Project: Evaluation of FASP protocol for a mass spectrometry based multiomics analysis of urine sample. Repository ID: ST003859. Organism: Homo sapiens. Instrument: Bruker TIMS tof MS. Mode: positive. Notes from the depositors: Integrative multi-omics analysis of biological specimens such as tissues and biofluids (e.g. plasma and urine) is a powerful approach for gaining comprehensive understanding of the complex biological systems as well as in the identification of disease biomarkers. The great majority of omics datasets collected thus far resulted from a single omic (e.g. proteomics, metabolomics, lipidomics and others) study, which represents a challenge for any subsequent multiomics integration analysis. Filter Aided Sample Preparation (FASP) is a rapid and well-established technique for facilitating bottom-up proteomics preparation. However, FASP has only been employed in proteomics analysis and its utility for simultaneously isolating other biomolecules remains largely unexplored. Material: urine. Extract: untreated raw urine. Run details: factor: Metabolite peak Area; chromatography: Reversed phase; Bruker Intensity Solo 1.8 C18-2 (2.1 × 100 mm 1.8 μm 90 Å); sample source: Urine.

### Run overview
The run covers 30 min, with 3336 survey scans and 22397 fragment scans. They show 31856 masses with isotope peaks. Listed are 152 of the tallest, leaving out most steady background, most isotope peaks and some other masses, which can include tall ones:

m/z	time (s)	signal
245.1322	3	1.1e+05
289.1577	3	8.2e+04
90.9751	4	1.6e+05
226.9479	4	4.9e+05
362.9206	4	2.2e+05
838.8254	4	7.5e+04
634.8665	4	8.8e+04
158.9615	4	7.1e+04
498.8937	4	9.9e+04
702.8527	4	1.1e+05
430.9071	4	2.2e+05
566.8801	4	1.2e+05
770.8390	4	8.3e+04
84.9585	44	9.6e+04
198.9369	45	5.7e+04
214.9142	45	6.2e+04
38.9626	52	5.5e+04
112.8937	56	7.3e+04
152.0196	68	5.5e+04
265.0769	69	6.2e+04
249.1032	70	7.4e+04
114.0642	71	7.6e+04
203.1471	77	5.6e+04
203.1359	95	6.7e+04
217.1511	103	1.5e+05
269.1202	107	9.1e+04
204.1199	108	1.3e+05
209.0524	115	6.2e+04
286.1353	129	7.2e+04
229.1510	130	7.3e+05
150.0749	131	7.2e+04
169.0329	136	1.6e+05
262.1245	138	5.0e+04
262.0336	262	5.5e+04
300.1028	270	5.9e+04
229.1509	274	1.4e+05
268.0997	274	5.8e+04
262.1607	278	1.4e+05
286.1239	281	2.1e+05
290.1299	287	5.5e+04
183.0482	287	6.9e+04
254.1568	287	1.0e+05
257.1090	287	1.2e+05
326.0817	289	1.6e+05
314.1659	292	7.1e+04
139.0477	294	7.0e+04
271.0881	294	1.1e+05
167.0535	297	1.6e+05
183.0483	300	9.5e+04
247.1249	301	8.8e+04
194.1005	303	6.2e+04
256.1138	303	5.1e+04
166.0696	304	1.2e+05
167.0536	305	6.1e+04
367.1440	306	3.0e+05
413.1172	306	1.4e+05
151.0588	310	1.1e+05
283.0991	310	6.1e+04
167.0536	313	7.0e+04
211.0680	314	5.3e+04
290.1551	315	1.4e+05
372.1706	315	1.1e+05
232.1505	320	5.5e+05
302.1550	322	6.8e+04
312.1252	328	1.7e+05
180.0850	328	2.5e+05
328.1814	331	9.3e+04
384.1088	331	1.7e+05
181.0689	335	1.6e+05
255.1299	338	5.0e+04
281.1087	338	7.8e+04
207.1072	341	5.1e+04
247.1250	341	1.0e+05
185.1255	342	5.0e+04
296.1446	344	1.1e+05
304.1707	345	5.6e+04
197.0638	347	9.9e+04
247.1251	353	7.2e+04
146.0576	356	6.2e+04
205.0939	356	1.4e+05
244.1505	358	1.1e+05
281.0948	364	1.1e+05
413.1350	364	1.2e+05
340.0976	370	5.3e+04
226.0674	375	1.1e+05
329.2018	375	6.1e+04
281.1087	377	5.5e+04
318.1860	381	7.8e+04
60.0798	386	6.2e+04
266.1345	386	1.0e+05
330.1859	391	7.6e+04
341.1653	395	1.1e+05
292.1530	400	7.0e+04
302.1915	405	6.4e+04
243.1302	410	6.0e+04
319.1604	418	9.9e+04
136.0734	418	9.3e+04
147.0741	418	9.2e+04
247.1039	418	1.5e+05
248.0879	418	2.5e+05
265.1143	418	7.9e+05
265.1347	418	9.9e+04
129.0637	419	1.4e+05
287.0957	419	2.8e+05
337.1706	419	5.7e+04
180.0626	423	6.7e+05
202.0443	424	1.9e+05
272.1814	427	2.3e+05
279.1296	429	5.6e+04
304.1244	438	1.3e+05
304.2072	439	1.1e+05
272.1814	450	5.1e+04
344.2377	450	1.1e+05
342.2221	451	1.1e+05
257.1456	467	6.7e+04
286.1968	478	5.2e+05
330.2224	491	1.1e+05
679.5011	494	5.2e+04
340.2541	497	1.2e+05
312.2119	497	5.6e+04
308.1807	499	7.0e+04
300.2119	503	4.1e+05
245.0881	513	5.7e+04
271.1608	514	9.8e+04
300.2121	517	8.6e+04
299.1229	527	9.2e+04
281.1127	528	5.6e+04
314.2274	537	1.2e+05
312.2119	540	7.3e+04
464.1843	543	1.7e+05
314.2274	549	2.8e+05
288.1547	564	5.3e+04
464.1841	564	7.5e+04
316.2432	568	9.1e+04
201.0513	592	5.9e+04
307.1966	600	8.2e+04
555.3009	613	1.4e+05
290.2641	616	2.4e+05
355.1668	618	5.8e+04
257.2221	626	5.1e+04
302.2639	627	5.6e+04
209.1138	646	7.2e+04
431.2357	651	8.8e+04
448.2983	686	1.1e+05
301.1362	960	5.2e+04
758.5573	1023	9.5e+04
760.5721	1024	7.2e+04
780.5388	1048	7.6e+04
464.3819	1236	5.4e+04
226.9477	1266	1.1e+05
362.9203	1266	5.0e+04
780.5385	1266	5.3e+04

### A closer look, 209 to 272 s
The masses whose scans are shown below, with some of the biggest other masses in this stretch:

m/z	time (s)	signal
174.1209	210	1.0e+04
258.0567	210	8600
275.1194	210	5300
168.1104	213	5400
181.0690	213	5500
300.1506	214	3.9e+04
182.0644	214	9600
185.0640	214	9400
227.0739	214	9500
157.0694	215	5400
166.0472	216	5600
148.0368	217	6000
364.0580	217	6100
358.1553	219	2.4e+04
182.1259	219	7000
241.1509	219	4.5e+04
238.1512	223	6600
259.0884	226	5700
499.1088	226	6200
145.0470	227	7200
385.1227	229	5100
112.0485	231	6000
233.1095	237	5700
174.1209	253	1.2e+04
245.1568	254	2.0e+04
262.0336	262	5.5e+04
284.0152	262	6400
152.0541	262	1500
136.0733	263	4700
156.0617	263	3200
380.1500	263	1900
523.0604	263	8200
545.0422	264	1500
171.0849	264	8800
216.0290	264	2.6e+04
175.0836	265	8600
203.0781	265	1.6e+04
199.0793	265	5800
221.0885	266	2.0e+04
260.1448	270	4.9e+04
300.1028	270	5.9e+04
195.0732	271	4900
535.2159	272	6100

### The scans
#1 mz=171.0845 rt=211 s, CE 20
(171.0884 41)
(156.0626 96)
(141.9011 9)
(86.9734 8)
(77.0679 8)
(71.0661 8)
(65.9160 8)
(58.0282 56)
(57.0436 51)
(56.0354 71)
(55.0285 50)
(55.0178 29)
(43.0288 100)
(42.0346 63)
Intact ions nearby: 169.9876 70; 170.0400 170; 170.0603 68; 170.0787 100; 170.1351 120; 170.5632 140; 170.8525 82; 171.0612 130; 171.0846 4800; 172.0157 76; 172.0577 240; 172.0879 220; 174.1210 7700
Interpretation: The ion is C6H11N4O2+. Confidence 1.00. Class: Diazines.
Peaks: 42.0346 C2H4N+ | 55.0178 C3H3O+ | 55.0285 C2H3N2+ | 57.0436 C2H5N2+ | 58.0282 C2H4NO+ | 171.0884 C6H11N4O2+ precursor

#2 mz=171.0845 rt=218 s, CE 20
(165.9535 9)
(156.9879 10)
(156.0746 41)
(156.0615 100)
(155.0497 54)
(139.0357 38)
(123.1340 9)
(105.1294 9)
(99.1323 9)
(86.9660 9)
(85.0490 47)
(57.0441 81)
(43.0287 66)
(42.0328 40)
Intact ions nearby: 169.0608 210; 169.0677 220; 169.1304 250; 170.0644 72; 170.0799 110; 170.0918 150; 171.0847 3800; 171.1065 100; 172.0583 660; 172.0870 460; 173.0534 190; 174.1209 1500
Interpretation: The ion is C6H11N4O2+. Confidence 0.98. Class: Diazines. A better scan would help confirm this.
Peaks: 42.0328 C2H4N+ | 57.0441 C2H5N2+

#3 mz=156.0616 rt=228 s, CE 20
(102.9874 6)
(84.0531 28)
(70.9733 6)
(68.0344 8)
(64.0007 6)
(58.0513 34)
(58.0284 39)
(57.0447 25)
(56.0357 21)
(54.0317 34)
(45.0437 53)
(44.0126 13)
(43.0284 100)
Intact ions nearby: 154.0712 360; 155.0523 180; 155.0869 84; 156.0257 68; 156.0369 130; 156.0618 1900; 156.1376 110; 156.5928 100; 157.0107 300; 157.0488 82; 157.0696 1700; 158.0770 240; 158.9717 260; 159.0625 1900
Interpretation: This mass peaks at the same time as that of scan 1, which has this ion among its fragments, so it may be a piece broken off in the ion source. Going by this scan only: Low-mass fragments fit 58.0284 C2H4NO+, 54.0317 C3H4N+.

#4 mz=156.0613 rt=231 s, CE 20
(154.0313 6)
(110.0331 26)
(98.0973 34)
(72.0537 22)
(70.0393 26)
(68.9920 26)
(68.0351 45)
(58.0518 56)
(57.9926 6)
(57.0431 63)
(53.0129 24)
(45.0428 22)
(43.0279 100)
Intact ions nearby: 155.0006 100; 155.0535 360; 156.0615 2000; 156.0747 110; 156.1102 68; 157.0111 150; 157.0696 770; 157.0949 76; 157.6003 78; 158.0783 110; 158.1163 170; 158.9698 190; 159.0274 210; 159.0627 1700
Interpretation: This mass peaks at the same time as that of scan 1, which has this ion among its fragments, so it may be a piece broken off in the ion source. From this scan alone: No annotation.

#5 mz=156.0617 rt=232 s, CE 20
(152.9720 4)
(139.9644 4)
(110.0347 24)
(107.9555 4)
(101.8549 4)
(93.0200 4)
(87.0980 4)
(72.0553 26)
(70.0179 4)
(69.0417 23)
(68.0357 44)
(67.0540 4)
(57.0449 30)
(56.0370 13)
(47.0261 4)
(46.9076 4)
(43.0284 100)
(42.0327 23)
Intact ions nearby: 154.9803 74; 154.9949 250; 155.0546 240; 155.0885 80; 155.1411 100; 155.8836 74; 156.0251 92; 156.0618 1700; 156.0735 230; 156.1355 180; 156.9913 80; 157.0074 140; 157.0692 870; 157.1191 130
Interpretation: This mass peaks at the same time as that of scan 1, whose fragments include this mass, so it may be a piece formed before the scan. Going by this scan only: Low-mass fragments fit 42.0327 C2H4N+.

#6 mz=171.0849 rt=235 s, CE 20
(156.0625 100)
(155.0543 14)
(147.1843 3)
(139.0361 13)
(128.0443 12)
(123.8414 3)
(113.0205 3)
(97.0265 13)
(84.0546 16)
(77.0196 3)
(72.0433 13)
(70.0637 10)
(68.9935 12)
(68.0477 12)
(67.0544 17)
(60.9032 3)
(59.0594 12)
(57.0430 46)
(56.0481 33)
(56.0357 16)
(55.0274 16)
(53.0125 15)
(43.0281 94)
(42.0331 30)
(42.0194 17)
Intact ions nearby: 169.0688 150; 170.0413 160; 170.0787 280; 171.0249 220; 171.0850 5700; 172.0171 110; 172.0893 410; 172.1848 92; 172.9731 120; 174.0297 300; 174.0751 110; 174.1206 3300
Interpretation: The ion is C6H11N4O2+. Confidence 1.00. Class: Diazines.
Peaks: 42.0331 C2H4N+ | 53.0125 C2HN2+ | 55.0274 C2H3N2+ | 56.0481 C3H6N+ | 57.0430 C2H5N2+ | 59.0594 C2H7N2+ | 68.0477 C4H6N+ | 70.0637 C4H8N+ | 72.0433 C3H6NO+ | 84.0546 C3H6N3+ | 128.0443 C4H6N3O2+ | 155.0543 C5H7N4O2+

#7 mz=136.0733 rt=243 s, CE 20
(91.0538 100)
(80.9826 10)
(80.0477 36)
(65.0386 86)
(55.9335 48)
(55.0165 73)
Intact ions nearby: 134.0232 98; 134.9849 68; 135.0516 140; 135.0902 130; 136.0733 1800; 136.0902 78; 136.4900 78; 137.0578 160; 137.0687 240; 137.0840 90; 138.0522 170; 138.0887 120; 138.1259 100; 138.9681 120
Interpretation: The ion is C8H10NO+. Confidence 1.00.
Peaks: 55.0165 C3H3O+ | 65.0386 C5H5+ | 80.0477 C5H6N+ | 91.0538 C7H7+

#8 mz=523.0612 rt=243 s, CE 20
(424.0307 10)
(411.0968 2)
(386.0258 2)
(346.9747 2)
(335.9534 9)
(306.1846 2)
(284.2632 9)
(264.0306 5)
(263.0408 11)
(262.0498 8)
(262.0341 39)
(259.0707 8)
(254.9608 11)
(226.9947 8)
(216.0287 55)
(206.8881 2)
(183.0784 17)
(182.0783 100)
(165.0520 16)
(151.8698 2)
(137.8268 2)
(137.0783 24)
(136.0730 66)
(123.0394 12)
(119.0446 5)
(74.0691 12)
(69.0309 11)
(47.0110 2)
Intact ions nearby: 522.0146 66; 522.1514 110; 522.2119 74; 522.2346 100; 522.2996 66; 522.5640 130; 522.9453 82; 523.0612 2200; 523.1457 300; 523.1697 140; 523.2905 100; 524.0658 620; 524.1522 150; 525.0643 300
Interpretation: The ion is C18H23N2O12S2+. Confidence 0.99. Class: Carboxylic acids and derivatives.
Peaks: 119.0446 C3H7N2O3+ | 123.0394 C2H7N2O4+ | 216.0287 C11H6NO4+

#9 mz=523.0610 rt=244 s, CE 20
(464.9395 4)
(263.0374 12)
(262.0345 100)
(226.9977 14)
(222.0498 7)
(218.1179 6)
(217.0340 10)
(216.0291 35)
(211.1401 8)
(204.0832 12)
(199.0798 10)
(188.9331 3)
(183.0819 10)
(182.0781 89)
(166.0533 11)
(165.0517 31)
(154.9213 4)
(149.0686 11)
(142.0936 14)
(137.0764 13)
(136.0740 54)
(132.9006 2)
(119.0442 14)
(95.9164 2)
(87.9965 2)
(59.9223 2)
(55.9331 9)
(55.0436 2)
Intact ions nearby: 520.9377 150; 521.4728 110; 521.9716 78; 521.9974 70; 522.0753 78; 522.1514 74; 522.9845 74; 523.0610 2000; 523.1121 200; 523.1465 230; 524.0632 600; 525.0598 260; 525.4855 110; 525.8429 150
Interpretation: The ion is C18H23N2O12S2+. Confidence 0.99. Class: Carboxylic acids and derivatives.
Peaks: 119.0442 C3H7N2O3+ | 136.0740 C8H10NO+ | 149.0686 C8H9N2O+

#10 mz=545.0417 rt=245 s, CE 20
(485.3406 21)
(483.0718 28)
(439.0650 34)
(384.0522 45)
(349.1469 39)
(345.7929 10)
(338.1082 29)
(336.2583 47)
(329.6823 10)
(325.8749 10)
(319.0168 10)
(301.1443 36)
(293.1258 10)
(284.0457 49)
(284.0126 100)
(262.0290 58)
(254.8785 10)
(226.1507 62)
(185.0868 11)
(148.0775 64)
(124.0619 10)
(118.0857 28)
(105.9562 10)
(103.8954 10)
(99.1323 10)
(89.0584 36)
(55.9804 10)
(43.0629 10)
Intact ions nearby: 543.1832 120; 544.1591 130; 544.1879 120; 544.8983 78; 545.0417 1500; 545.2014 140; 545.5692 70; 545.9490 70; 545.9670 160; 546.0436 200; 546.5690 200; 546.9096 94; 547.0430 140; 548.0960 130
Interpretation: The ion is C18H22N2NaO12S2+. Another ion of the same compound would help confirm this. Confidence 0.93.
Peaks: 89.0584 C4H9O2+ | 118.0857 C5H12NO2+ | 148.0775 C6H14NOS+ | 338.1082 C12H20NO10+

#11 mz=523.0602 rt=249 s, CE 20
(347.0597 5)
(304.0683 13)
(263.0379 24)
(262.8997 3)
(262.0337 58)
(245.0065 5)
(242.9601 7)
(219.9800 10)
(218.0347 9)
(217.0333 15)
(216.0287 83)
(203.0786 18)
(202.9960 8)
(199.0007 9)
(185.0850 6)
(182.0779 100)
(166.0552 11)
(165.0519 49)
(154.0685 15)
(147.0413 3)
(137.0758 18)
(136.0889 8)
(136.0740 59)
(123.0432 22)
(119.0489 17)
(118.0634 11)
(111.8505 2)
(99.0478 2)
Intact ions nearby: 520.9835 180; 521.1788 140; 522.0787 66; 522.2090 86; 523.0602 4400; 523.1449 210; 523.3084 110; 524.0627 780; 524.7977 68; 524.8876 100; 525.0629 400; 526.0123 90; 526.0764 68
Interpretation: The ion is C18H23N2O12S2+. Confidence 0.99. Class: Carboxylic acids and derivatives.
Peaks: 118.0634 C8H8N+ | 119.0489 C8H7O+ | 123.0432 C7H7O2+ | 136.0740 C8H10NO+ | 216.0287 C11H6NO4+

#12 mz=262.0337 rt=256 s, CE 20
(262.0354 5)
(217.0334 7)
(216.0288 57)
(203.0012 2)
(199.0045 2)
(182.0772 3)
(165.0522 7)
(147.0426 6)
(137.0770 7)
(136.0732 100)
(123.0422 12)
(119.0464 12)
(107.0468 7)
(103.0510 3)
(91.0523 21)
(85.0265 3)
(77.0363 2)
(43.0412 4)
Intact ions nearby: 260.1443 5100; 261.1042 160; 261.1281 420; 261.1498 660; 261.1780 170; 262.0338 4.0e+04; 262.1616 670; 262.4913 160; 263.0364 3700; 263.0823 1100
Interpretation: Likely tyrosine O-sulfate, NC(Cc1ccc(OS(=O)(=O)O)cc1)C(=O)O (C9H11NO6S, [M+H]+). Confidence 0.75. Class: Carboxylic acids and derivatives.
Peaks: 91.0523 C7H7+ benzyl/tropylium | 107.0468 C7H7O+ hydroxybenzyl | 123.0422 C7H7O2+ | 136.0732 C8H10NO+ tyrosine immonium | 165.0522 C9H9O3+ | 216.0288 C8H10NO4S+ | 262.0354 C9H12NO6S+ precursor
Chance of each structure for C9H11NO6S [M+H]+: tyrosine O-sulfate, NC(Cc1ccc(OS(=O)(=O)O)cc1)C(=O)O: 0.75 | other: 0.25

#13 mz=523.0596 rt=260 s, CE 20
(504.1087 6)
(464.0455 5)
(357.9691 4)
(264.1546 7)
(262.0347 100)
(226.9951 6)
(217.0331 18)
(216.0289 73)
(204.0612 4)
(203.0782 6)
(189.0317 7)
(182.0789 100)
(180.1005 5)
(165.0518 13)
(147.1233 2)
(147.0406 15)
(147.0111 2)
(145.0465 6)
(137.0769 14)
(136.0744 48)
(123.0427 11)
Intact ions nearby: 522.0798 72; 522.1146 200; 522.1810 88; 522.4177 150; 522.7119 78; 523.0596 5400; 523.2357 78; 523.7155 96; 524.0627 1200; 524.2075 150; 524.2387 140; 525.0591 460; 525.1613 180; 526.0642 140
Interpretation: Appears at about the same time as scan 12, and the two masses fit one molecule, C9H11NO6S, as [M+H]+ there and [2M+H]+ here. So this ion is probably C18H23N2O12S2+.
Peaks: 123.0427 C7H7O2+ | 136.0744 C8H10NO+ | 147.0406 C4H7N2O4+ | 180.1005 C10H14NO2+ | 182.0789 C9H12NO3+

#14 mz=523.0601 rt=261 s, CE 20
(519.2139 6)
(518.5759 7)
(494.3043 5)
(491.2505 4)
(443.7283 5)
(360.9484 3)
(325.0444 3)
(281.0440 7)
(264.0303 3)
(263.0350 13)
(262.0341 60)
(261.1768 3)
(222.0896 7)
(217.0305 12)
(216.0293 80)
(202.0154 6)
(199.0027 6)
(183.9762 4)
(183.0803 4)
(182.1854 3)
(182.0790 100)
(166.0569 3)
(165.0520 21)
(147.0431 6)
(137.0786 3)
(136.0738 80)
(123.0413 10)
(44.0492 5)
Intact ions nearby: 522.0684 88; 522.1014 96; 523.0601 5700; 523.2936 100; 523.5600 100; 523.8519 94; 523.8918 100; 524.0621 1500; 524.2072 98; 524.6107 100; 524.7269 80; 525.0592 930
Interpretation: Appears at about the same time as scan 12, and together they fit one molecule, C9H11NO6S, as [M+H]+ there and [2M+H]+ here. The ion is then C18H23N2O12S2+.
Peaks: 44.0492 C2H6N+ | 123.0413 C2H7N2O4+ | 136.0738 C8H10NO+ | 147.0431 C9H7O2+ | 182.0790 C9H12NO3+ | 202.0154 C7H8NO4S+ | 222.0896 C15H12NO+

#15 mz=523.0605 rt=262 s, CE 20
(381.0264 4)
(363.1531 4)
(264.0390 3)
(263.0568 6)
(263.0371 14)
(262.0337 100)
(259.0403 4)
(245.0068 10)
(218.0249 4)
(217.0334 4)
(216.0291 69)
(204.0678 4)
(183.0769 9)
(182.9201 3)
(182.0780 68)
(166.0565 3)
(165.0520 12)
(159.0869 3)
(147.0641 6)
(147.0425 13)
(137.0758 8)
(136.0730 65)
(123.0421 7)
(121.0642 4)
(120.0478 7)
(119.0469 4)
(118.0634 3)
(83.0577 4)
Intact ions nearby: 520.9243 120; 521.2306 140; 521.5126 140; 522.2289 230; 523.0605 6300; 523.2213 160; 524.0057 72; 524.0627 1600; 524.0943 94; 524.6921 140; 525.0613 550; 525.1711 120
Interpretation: Comes out with scan 12, and the two masses fit one molecule, C9H11NO6S, as [M+H]+ there and [2M+H]+ here. So this ion is probably C18H23N2O12S2+.
Peaks: 120.0478 C4H10NOS+ | 123.0421 C7H7O2+ | 147.0425 C9H7O2+ | 147.0641 C6H11O4+

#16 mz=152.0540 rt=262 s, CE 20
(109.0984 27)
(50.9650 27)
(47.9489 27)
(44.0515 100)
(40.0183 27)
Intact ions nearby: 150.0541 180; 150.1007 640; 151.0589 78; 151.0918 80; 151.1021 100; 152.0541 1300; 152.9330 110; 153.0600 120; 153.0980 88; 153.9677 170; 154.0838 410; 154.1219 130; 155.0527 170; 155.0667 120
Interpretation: The ion is C4H10NO5+. A better scan would help confirm this. Some main peaks are unassigned, so the spectrum may be mixed.

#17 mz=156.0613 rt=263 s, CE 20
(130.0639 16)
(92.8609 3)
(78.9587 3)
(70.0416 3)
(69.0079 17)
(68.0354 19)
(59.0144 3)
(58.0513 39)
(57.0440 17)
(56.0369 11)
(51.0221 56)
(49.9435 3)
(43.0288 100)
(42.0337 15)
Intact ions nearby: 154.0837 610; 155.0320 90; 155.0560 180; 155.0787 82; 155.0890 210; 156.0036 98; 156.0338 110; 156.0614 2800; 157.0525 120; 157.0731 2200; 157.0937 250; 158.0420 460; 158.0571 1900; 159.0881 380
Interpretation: This mass peaks at the same time as that of scan 1, which has this ion among its fragments, so it may be a piece broken off in the ion source. From this scan alone: Low-mass fragments fit 42.0337 C2H4N+.

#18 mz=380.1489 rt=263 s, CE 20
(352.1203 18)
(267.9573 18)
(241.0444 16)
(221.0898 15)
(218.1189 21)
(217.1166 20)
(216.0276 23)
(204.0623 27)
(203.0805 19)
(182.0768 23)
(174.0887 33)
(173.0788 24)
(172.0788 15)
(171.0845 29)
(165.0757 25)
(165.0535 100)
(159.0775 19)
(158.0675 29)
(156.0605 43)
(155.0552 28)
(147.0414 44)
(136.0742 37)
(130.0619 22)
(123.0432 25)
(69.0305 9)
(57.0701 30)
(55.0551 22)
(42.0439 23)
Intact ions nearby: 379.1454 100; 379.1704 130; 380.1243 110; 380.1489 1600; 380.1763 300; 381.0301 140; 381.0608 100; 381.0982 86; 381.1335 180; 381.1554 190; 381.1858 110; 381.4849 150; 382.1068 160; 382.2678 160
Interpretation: Losses from the precursor: C2H4 to 352.1203. Low-mass fragments fit 57.0701 C4H9+, 55.0551 C4H7+.

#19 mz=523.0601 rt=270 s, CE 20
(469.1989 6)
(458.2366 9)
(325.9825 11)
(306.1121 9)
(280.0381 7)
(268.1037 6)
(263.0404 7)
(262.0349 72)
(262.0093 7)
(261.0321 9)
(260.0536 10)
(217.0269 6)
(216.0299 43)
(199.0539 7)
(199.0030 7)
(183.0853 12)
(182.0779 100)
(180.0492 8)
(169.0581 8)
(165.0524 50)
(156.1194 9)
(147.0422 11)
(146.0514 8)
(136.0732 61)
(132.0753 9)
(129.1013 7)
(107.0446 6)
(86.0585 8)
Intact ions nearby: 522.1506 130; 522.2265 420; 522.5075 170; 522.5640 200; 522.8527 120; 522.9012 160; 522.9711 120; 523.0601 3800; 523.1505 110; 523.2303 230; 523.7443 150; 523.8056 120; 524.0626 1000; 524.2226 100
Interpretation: This mass peaks at the same time as that of scan 12, and together they fit one molecule, C9H11NO6S, as [M+H]+ there and [2M+H]+ here. So this ion is probably C18H23N2O12S2+.
Peaks: 86.0585 C4H8NO+ | 107.0446 C2H7N2O3+ | 129.1013 C6H13N2O+ | 136.0732 C8H10NO+ | 147.0422 C9H7O2+ | 169.0581 C7H9N2O3+ | 183.0853 C6H15O6+ | 306.1121 C16H20NO3S+

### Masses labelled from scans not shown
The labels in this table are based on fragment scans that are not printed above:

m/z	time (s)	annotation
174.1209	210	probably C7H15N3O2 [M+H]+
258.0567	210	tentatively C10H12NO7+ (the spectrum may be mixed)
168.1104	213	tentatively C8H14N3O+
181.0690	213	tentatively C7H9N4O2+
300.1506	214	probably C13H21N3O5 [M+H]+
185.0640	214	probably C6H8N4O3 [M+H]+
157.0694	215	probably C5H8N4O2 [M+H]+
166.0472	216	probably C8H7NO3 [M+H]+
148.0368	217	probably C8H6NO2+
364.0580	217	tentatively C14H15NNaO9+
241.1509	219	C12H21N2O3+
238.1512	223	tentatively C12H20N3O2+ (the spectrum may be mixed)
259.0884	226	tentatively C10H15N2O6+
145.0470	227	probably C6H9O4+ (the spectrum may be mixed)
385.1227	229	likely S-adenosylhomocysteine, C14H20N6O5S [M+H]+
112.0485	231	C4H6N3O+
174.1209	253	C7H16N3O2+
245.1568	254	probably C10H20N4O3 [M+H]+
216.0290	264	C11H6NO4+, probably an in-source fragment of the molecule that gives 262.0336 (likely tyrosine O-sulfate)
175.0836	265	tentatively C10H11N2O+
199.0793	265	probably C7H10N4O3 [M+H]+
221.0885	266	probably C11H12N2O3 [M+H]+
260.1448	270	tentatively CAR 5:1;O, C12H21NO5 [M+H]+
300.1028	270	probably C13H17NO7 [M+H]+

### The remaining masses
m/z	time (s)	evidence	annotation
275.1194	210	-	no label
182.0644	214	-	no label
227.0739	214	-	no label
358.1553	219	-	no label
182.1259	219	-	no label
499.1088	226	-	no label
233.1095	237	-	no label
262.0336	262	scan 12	likely tyrosine O-sulfate, C9H11NO6S [M+H]+
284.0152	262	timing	probably [M+Na]+ of the molecule that gives 262.0336 (likely tyrosine O-sulfate)
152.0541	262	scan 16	probably C4H10NO5+ (the spectrum may be mixed)
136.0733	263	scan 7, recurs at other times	C8H10NO+ (perhaps background, or a peak's tail)
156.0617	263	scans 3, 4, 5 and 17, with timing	probably an in-source fragment of the molecule that gives 171.0849 (C6H11N4O2+)
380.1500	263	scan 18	no label
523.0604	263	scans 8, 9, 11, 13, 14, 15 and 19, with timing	probably [2M+H]+ of the molecule that gives 262.0336 (likely tyrosine O-sulfate)
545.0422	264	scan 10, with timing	probably [2M+Na]+ of the molecule that gives 262.0336 (likely tyrosine O-sulfate)
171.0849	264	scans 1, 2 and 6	C6H11N4O2+
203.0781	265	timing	probably [M+H-H2O]+ of the molecule that gives 221.0885 (C11H12N2O3)
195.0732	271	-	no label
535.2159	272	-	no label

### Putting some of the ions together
- At 262 s, 5 masses probably come from one molecule, likely tyrosine O-sulfate (C9H11NO6S): 262.0336 [M+H]+, 284.0152 [M+Na]+, 523.0604 [2M+H]+, 545.0422 [2M+Na]+ and 216.0290 fragment.
- At 266 s, 2 masses probably come from one molecule, C11H12N2O3: 221.0885 [M+H]+ and 203.0781 [M+H-H2O]+.